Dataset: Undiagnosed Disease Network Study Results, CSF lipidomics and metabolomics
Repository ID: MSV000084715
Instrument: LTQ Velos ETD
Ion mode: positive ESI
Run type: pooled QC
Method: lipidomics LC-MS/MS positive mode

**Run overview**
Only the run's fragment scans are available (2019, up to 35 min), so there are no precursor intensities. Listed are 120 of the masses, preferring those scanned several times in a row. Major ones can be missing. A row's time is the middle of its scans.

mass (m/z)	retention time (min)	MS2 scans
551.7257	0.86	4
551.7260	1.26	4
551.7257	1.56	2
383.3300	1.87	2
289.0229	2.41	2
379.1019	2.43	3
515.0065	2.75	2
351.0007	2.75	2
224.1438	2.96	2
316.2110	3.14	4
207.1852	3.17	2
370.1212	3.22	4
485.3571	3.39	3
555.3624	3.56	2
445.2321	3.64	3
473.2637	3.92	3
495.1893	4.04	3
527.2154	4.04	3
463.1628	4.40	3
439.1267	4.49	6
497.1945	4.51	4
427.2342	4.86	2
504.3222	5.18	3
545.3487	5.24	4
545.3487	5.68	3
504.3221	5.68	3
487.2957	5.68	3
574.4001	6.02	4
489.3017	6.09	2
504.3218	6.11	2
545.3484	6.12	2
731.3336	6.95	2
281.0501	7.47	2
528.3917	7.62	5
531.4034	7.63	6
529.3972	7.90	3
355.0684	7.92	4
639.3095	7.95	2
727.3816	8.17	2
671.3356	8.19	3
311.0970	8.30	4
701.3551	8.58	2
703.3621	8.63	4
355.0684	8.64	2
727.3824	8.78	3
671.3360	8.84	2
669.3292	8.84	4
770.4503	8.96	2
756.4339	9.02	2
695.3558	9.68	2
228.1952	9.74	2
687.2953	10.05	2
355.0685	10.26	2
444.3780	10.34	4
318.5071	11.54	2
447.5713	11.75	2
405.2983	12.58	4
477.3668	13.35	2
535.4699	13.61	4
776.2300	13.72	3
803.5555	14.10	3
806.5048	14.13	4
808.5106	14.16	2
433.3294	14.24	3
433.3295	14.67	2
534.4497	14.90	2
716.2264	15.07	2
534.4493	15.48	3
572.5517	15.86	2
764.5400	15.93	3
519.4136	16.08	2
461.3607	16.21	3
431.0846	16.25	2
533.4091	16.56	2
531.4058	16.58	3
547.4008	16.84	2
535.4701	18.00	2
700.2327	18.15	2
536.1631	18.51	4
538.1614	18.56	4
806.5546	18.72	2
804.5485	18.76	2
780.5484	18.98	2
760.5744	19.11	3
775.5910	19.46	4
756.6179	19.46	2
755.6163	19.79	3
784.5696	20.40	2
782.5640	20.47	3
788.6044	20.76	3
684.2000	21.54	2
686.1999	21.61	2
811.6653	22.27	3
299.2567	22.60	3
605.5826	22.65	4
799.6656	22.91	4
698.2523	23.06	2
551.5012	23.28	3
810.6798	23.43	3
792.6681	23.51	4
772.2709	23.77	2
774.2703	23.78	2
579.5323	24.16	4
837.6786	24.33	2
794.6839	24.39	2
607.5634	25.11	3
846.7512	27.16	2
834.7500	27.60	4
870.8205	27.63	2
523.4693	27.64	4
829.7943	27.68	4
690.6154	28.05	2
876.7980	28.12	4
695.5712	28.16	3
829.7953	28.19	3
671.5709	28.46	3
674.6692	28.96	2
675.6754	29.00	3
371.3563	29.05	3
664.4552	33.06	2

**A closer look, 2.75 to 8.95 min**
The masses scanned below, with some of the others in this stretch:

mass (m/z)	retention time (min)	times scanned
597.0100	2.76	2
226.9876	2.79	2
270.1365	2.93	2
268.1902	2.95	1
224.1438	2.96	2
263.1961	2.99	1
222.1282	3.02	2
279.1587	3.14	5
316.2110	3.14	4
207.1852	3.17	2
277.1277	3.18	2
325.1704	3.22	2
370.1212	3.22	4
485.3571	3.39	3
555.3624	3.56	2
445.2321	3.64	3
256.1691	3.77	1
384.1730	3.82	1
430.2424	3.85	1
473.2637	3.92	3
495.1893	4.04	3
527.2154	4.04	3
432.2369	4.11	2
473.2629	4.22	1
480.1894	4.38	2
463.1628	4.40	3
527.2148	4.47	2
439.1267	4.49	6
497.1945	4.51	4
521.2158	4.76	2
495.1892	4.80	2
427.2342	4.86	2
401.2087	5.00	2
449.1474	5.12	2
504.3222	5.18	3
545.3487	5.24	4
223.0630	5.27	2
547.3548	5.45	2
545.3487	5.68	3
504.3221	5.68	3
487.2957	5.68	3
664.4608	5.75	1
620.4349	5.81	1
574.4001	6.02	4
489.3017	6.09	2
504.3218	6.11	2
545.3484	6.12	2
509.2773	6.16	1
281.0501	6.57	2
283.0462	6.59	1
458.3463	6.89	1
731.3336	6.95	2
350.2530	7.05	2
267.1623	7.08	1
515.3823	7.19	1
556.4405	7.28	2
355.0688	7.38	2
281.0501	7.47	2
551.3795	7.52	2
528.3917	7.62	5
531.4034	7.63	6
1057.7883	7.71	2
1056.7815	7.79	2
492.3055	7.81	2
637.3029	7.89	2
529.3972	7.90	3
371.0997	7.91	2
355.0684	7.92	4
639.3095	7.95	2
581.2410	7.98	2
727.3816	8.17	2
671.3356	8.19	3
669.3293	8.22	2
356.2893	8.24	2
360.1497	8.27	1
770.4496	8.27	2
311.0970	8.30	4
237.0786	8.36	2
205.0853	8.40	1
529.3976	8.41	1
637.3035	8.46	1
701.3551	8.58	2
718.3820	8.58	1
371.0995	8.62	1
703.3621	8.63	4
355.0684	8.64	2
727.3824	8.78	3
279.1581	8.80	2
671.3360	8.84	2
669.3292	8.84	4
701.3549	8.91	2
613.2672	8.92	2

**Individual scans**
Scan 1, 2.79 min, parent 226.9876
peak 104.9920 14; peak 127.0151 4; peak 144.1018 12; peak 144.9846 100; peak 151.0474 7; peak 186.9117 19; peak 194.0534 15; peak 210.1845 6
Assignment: Likely salt cluster ion: C4H7O5Na4+. This scan alone may not settle the call. (p = 0.94)

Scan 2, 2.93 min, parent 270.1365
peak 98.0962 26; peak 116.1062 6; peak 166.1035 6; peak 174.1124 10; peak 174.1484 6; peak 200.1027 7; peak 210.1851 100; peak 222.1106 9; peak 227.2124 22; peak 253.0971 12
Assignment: Small ions: 174.1484 C9H20NO2+, 98.0962 C6H12N+. Formula: undetermined. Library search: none.

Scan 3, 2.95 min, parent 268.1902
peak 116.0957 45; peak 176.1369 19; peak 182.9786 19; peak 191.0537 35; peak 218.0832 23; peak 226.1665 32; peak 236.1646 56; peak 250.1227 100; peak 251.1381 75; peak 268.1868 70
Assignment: Mass differences fit CH4O to 236.1646. Formula: undetermined. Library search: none.

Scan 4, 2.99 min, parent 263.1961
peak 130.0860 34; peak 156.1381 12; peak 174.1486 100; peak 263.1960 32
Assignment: Ion C12H27N2O4+, likely [M+H]+ of C12H26N2O4; structure open. (p = 0.98).
Fragment ions:
- m/z 263.1960 precursor
- m/z 174.1486 C9H20NO2+ loss of C3H7NO2
- m/z 156.1381 C9H18NO+
- m/z 130.0860 C6H12NO2+

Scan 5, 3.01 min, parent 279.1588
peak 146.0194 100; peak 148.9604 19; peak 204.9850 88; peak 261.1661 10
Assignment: Best ion formula, uncertain: C16H23O4+. This scan alone may not settle the call. Much of the strong signal is not assigned to this ion.

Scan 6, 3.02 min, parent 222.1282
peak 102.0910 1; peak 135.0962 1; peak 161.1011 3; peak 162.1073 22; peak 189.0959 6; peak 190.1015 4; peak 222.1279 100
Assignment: Mass differences fit CH4O to 190.1015, C2H4O2 to 162.1073. Small ions: 102.0910 C5H12NO+. Formula: undetermined. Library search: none.

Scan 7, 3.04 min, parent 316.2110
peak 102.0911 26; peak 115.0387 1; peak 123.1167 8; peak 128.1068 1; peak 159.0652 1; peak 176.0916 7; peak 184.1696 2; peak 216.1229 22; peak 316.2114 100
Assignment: Tentatively COC(=O)CCC(=O)OCCN1C(C)(C)CC(O)CC1(C)C (C16H29NO5, [M+H]+). (p = 0.62). Likely class: Fatty Acyls.
Candidates for C16H29NO5 [M+H]+, with the chance of each:
- COC(=O)CCC(=O)OCCN1C(C)(C)CC(O)CC1(C)C: 0.62
- C=C(CC(=O)OC)OOCCN1C(C)(C)CC(O)CC1(C)C: 0.07
- COC(=O)CCC(=O)OCCN1C(C)(C)CCC(O)C1(C)C: 0.05
- something else: 0.26
Fragment ions:
- m/z 316.2114 precursor
- m/z 216.1229 C10H18NO4+
- m/z 184.1696 C11H22NO+
- m/z 176.0916 C7H14NO4+
- m/z 159.0652 C7H11O4+
- m/z 128.1068 C7H14NO+
- m/z 123.1167 C9H15+
- m/z 115.0387 C5H7O3+
- m/z 102.0911 C5H12NO+

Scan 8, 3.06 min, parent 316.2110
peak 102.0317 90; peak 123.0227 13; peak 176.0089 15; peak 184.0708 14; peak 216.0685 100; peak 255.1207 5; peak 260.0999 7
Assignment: Ion formula C16H30NO5+; adduct and structure open. This scan alone may not settle the call. Much of the strong signal is not assigned to this ion.

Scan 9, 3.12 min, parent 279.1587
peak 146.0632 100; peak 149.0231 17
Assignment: Ion formula C16H23O4+; adduct and structure open. This scan alone may not settle the call. Much of the strong signal is not assigned to this ion.

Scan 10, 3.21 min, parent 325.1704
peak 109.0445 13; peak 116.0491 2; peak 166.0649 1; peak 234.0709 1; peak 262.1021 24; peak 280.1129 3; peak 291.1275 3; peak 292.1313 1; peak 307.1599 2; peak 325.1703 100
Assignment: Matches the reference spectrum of Citalopram. Formula C20H21FN2O, ion [M+H]+, structure CN(C)CCCC1(c2ccc(F)cc2)OCc2cc(C#N)ccc21. (Benzene and substituted derivatives).
Fragment ions:
- m/z 325.1703 precursor
- m/z 307.1599 C20H20FN2+ loss of H2O
- m/z 280.1129 C18H15FNO+ loss of C2H7N
- m/z 262.1021 C18H13FN+
- m/z 166.0649 C12H8N+
- m/z 116.0491 C8H6N+
- m/z 109.0445 C7H6F+ fluorobenzyl

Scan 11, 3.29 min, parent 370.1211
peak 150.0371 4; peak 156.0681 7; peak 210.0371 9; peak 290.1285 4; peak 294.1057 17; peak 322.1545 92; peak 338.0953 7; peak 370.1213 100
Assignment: Tentative formulas, best first: C19H20N3O3S+ 0.75. The first would be C19H19N3O3S as [M+H]+. Under C19H20N3O3S+: assigned ions: 338.0953 C18H16N3O2S+, 322.1545 C19H20N3O2+, 294.1057 C17H16N3S+, 290.1285 C18H16N3O+, 210.0371 C13H8NS+, 150.0371 C8H8NS+. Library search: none.

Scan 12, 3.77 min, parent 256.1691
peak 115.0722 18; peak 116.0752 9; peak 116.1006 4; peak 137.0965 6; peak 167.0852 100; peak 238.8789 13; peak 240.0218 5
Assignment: Best ion formula, uncertain: C17H22NO+. (p = 0.75).
Fragment ions:
- m/z 167.0852 C13H11+ loss of C4H11NO
- m/z 137.0965 C9H13O+

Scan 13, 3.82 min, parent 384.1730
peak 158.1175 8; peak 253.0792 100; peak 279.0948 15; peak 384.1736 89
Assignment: Best structure, with high confidence: Quetiapine, OCCOCCN1CCN(C2=Nc3ccccc3Sc3ccccc32)CC1 (C21H25N3O2S, [M+H]+). (p = 0.93). Likely class: Benzothiazepines.
Candidates for C21H25N3O2S [M+H]+, with the chance of each:
- Quetiapine, OCCOCCN1CCN(C2=Nc3ccccc3Sc3ccccc32)CC1: 0.93
- something else: 0.07
Fragment ions:
- m/z 384.1736 precursor
- m/z 279.0948 C17H15N2S+
- m/z 253.0792 C15H13N2S+
- m/z 158.1175 C8H16NO2+

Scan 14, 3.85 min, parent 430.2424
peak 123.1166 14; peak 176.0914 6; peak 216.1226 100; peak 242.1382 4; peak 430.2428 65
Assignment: Ion formula C21H36NO8+; adduct and structure open. (p = 0.99). Likely class: Carboxylic acids and derivatives.
Fragment ions:
- m/z 430.2428 precursor
- m/z 242.1382 C12H20NO4+
- m/z 216.1226 C10H18NO4+
- m/z 176.0914 C7H14NO4+
- m/z 123.1166 C9H15+

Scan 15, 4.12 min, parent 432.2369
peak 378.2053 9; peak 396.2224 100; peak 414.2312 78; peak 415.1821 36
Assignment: Best ion formula, uncertain: C24H34NO6+. Much of the strong signal is not assigned to this ion.

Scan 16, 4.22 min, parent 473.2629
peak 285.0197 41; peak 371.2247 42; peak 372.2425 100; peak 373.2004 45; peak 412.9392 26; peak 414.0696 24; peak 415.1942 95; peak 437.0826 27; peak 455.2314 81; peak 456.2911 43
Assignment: Best ion formula, uncertain: C26H37N2O6+. Much of the strong signal is not assigned to this ion.

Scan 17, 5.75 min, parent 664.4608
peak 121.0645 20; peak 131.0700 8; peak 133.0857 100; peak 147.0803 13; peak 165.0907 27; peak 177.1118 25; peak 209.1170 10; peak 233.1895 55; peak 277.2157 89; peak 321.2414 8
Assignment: Ion C34H66NO11+, likely [M+NH4]+ of C34H62O11; structure open. (p = 0.97). Likely class: Benzene and substituted derivatives.
Candidates for C34H62O11 [M+NH4]+, with the chance of each:
- Oxtoxynol-10, CC(C)(C)CC(C)(C)c1ccc(OCCOCCOCCOCCOCCOCCOCCOCCOCCOCCO)cc1: 0.47
- CCCCCCCCc1ccc(OCCOCCOCCOCCOCCOCCOCCOCCOCCOCCO)cc1: 0.09
- CCCCCC(C)(C)c1ccc(OCCOCCOCCOCCOCCOCCOCCOCCOCCOCCO)cc1: 0.03
- something else: 0.41
Fragment ions:
- m/z 321.2414 C20H33O3+
- m/z 277.2157 C18H29O2+
- m/z 233.1895 C16H25O+
- m/z 209.1170 C12H17O3+
- m/z 177.1118 C8H17O4+
- m/z 165.0907 C10H13O2+
- m/z 147.0803 C10H11O+
- m/z 133.0857 C6H13O3+
- m/z 131.0700 C6H11O3+
- m/z 121.0645 C8H9O+

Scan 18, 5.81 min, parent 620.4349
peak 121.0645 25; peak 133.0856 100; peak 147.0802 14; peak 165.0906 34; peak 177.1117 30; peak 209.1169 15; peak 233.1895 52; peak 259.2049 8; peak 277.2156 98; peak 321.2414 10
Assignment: Ion C32H62NO10+, likely [M+NH4]+ of C32H58O10; structure open. (p = 1.00). Likely class: Benzene and substituted derivatives.
Candidates for C32H58O10 [M+NH4]+, with the chance of each:
- Igepal CA, CC(C)(C)CC(C)(C)c1ccc(OCCOCCOCCOCCOCCOCCOCCOCCOCCO)cc1: 0.44
- CCCCCCCCc1ccc(OCCOCCOCCOCCOCCOCCOCCOCCOCCO)cc1: 0.14
- something else: 0.42
Fragment ions:
- m/z 321.2414 C20H33O3+
- m/z 277.2156 C18H29O2+
- m/z 259.2049 C18H27O+
- m/z 233.1895 C16H25O+
- m/z 209.1169 C12H17O3+
- m/z 177.1117 C8H17O4+
- m/z 165.0906 C10H13O2+
- m/z 147.0802 C10H11O+
- m/z 133.0856 C6H13O3+
- m/z 121.0645 C8H9O+

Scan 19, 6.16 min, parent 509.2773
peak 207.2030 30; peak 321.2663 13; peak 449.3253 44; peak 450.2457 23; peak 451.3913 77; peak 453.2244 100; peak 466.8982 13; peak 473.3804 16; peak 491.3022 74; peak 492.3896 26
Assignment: Best ion formula, uncertain: C29H43NaO4P+. This ion alone may not settle the call.

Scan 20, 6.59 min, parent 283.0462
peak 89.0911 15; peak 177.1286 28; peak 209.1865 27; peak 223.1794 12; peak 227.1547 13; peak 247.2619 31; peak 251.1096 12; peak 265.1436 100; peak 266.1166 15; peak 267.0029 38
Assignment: Formula: undetermined. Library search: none.

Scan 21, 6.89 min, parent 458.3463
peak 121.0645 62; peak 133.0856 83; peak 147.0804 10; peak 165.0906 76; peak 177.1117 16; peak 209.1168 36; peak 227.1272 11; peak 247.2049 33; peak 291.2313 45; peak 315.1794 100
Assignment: Ion C25H48NO6+, likely [M+NH4]+ of C25H44O6; structure open. (p = 1.00). Likely class: Benzene and substituted derivatives.
Candidates for C25H44O6 [M+NH4]+, with the chance of each:
- CCCCCCC(C)(C)c1ccc(OCCOCCOCCOCCOCCO)cc1: 0.43
- CCCCCCCCCc1ccc(OCCOCCOCCOCCOCCO)cc1: 0.11
- CCCCCC(C)(CC)c1ccc(OCCOCCOCCOCCOCCO)cc1: 0.04
- CCC(C)CCC(CC)c1ccc(OCCOCCOCCOCCOCCO)cc1: 0.04
- something else: 0.38
Fragment ions:
- m/z 315.1794 C16H27O6+
- m/z 247.2049 C17H27O+
- m/z 227.1272 C12H19O4+
- m/z 209.1168 C12H17O3+
- m/z 165.0906 C10H13O2+
- m/z 147.0804 C10H11O+
- m/z 121.0645 C8H9O+

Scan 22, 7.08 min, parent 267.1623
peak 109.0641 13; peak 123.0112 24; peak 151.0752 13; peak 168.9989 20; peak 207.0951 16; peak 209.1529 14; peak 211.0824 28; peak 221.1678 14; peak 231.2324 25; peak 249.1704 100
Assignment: Formula: undetermined. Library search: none.

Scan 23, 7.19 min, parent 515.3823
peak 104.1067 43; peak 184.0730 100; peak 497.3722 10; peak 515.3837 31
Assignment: C31H51N2O4+ fits the precursor's mass; [M+H]+ of C31H50N2O4. Structure not assigned.
Fragment ions:
- m/z 515.3837 precursor
- m/z 497.3722 C31H49N2O3+ loss of H2O
- m/z 104.1067 C5H14NO+

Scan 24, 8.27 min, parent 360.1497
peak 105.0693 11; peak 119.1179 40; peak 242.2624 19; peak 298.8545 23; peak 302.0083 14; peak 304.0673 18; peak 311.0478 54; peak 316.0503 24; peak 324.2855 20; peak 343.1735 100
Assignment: Small ions: 119.1179 C5H15N2O+, 105.0693 C8H9+. Formula: undetermined. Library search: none.

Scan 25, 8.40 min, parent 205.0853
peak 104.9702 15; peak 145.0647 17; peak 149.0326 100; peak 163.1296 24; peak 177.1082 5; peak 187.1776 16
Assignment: Best ion formula, uncertain: C12H13O3+. This scan alone may not settle the call. Much of the strong signal is not assigned to this ion.

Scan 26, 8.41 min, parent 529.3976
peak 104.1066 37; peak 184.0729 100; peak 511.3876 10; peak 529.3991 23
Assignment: Precursor ion composition C32H53N2O4+; no structure assigned.
Fragment ions:
- m/z 529.3991 precursor
- m/z 511.3876 C32H51N2O3+ loss of H2O
- m/z 104.1066 C5H14NO+

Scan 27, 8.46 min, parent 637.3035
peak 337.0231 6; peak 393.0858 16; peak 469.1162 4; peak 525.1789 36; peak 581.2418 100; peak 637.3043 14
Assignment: Mass differences fit C4H8 to 581.2418. Tentative formulas, best first: C33H51O8P2+ 0.42. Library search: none.

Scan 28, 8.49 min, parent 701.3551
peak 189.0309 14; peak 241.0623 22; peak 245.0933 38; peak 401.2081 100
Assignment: Best ion formula, uncertain: C35H59O10P2+. (p = 0.75).
Fragment ions:
- m/z 401.2081 C20H34O6P+
- m/z 245.0933 C11H18O4P+
- m/z 241.0623 C11H14O4P+
- m/z 189.0309 C7H10O4P+

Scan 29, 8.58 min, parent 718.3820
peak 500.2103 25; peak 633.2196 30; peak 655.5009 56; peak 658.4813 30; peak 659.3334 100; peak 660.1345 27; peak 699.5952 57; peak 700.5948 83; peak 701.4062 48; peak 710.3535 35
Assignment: Best ion formula, uncertain: C35H62NO10P2+. This ion alone may not settle the call.

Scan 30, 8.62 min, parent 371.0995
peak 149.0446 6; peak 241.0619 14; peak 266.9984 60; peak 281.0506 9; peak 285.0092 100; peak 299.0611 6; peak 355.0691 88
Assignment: Reads as siloxane background ion. This scan alone may not settle the call. (p = 0.93)

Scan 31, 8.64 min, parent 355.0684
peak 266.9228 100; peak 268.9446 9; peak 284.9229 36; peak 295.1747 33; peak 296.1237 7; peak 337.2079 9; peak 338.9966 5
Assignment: Reads as siloxane background ion. This scan alone may not settle the call. (p = 0.93)

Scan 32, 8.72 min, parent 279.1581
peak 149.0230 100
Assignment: Ion C16H23O4+, likely [M+H]+ of C16H22O4; structure open. (p = 0.77). Likely class: Benzene and substituted derivatives.
Candidates for C16H22O4 [M+H]+, with the chance of each:
- Dibutyl phthalate, CCCCOC(=O)c1ccccc1C(=O)OCCCC: 0.27
- Diisobutyl phthalate, CC(C)COC(=O)c1ccccc1C(=O)OCC(C)C: 0.08
- Octyl hydrogen phthalate, CCCCCCCCOC(=O)c1ccccc1C(=O)O: 0.07
- something else: 0.58
Fragment ions:
- m/z 149.0230 C8H5O3+

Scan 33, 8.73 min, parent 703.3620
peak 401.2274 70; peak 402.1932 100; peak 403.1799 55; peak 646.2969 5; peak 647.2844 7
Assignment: Best ion formula, uncertain: C35H59O10P2+. What was isolated is the M+2 isotope of that ion. (p = 0.69)

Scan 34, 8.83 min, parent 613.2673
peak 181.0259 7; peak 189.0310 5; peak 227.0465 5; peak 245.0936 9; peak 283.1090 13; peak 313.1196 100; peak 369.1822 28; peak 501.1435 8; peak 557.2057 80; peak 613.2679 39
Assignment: Mass differences fit C4H8 to 557.2057. Tentative formulas, best first: C30H47O9P2+ 0.30. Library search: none.

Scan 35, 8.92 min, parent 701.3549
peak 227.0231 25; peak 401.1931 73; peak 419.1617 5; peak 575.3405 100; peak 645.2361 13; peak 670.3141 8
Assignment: Best ion formula, uncertain: C35H59O10P2+. This scan alone may not settle the call. (p = 0.73).
Fragment ions:
- m/z 575.3405 C33H53O4P2+
- m/z 419.1617 C22H28O6P+
- m/z 227.0231 C6H13O5P2+

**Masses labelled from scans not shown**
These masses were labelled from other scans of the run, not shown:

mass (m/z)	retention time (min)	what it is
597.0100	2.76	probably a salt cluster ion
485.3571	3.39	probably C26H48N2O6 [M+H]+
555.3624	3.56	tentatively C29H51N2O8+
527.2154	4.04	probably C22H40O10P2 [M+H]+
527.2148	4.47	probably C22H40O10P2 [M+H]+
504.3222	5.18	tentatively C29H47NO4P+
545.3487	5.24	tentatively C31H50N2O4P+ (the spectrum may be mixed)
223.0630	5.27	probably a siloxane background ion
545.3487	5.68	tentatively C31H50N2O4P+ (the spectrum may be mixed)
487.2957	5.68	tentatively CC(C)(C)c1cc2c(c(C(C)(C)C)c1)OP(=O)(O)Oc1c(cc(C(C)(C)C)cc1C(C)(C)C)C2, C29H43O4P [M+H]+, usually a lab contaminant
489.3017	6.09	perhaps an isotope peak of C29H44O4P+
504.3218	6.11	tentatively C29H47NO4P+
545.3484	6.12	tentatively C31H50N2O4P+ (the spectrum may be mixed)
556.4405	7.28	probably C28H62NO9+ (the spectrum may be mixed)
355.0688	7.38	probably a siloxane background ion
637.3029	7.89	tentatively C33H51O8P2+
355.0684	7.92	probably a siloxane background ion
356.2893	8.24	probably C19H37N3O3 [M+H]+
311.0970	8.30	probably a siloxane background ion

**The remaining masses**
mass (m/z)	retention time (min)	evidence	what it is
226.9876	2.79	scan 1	probably a salt cluster ion
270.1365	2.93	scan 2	unlabelled
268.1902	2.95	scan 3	unlabelled
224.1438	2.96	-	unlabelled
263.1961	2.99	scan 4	probably C12H26N2O4 [M+H]+
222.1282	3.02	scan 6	unlabelled
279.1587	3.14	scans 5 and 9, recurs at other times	tentatively C16H23O4+ (the spectrum may be mixed) (perhaps background, or a peak's tail)
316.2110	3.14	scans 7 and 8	tentatively COC(=O)CCC(=O)OCCN1C(C)(C)CC(O)CC1(C)C, C16H29NO5 [M+H]+, usually a lab contaminant
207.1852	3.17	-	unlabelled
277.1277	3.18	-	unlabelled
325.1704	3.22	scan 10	putatively Citalopram, C20H21FN2O [M+H]+
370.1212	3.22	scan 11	unlabelled
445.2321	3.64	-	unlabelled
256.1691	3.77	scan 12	tentatively C17H22NO+
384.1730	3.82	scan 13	Quetiapine, C21H25N3O2S [M+H]+
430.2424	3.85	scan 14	C21H36NO8+
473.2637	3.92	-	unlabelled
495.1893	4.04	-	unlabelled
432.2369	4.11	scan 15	tentatively C24H34NO6+ (the spectrum may be mixed)
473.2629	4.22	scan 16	tentatively C26H37N2O6+ (the spectrum may be mixed)
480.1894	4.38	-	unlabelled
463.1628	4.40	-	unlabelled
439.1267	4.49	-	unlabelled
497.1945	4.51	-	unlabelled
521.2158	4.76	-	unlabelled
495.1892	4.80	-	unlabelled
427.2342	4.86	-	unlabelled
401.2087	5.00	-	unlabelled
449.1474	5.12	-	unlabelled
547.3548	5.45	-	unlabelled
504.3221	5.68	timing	probably [M+NH4]+ of the molecule that gives 487.2957 (C29H43O4P), usually a lab contaminant
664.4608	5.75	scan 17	probably C34H62O11 [M+NH4]+
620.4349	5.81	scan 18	probably C32H58O10 [M+NH4]+
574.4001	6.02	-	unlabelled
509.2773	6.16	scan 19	tentatively C29H43NaO4P+
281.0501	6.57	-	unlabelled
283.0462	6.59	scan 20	unlabelled
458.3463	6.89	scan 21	probably C25H44O6 [M+NH4]+
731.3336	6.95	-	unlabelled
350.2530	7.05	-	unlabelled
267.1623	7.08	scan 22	unlabelled
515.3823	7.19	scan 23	probably C31H50N2O4 [M+H]+
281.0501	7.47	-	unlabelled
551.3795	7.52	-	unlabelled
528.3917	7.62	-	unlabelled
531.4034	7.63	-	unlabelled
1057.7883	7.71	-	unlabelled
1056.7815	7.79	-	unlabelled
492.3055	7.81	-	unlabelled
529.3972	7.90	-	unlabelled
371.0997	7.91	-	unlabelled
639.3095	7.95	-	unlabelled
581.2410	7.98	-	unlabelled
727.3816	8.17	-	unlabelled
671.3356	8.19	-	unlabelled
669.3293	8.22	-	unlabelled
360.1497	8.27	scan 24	unlabelled
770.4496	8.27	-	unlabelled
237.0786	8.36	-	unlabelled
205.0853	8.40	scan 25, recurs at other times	tentatively C12H13O3+ (the spectrum may be mixed) (perhaps background, or a peak's tail)
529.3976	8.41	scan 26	C32H53N2O4+
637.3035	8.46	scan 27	unlabelled
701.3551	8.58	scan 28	tentatively C35H59O10P2+
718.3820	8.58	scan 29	tentatively C35H62NO10P2+
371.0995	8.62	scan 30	probably a siloxane background ion
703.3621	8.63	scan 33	perhaps an isotope peak of C35H59O10P2+
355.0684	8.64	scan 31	probably a siloxane background ion
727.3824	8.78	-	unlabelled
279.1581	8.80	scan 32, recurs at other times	probably C16H22O4 [M+H]+ (perhaps background, or a peak's tail)
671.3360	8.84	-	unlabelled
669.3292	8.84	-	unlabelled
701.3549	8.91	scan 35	tentatively C35H59O10P2+
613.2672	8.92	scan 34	unlabelled

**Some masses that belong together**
- At 5.68 min, 2 masses probably come from one molecule, tentatively CC(C)(C)c1cc2c(c(C(C)(C)C)c1)OP(=O)(O)Oc1c(cc(C(C)(C)C)cc1C(C)(C)C)C2 (C29H43O4P), usually a lab contaminant: 487.2957 [M+H]+ and 504.3221 [M+NH4]+.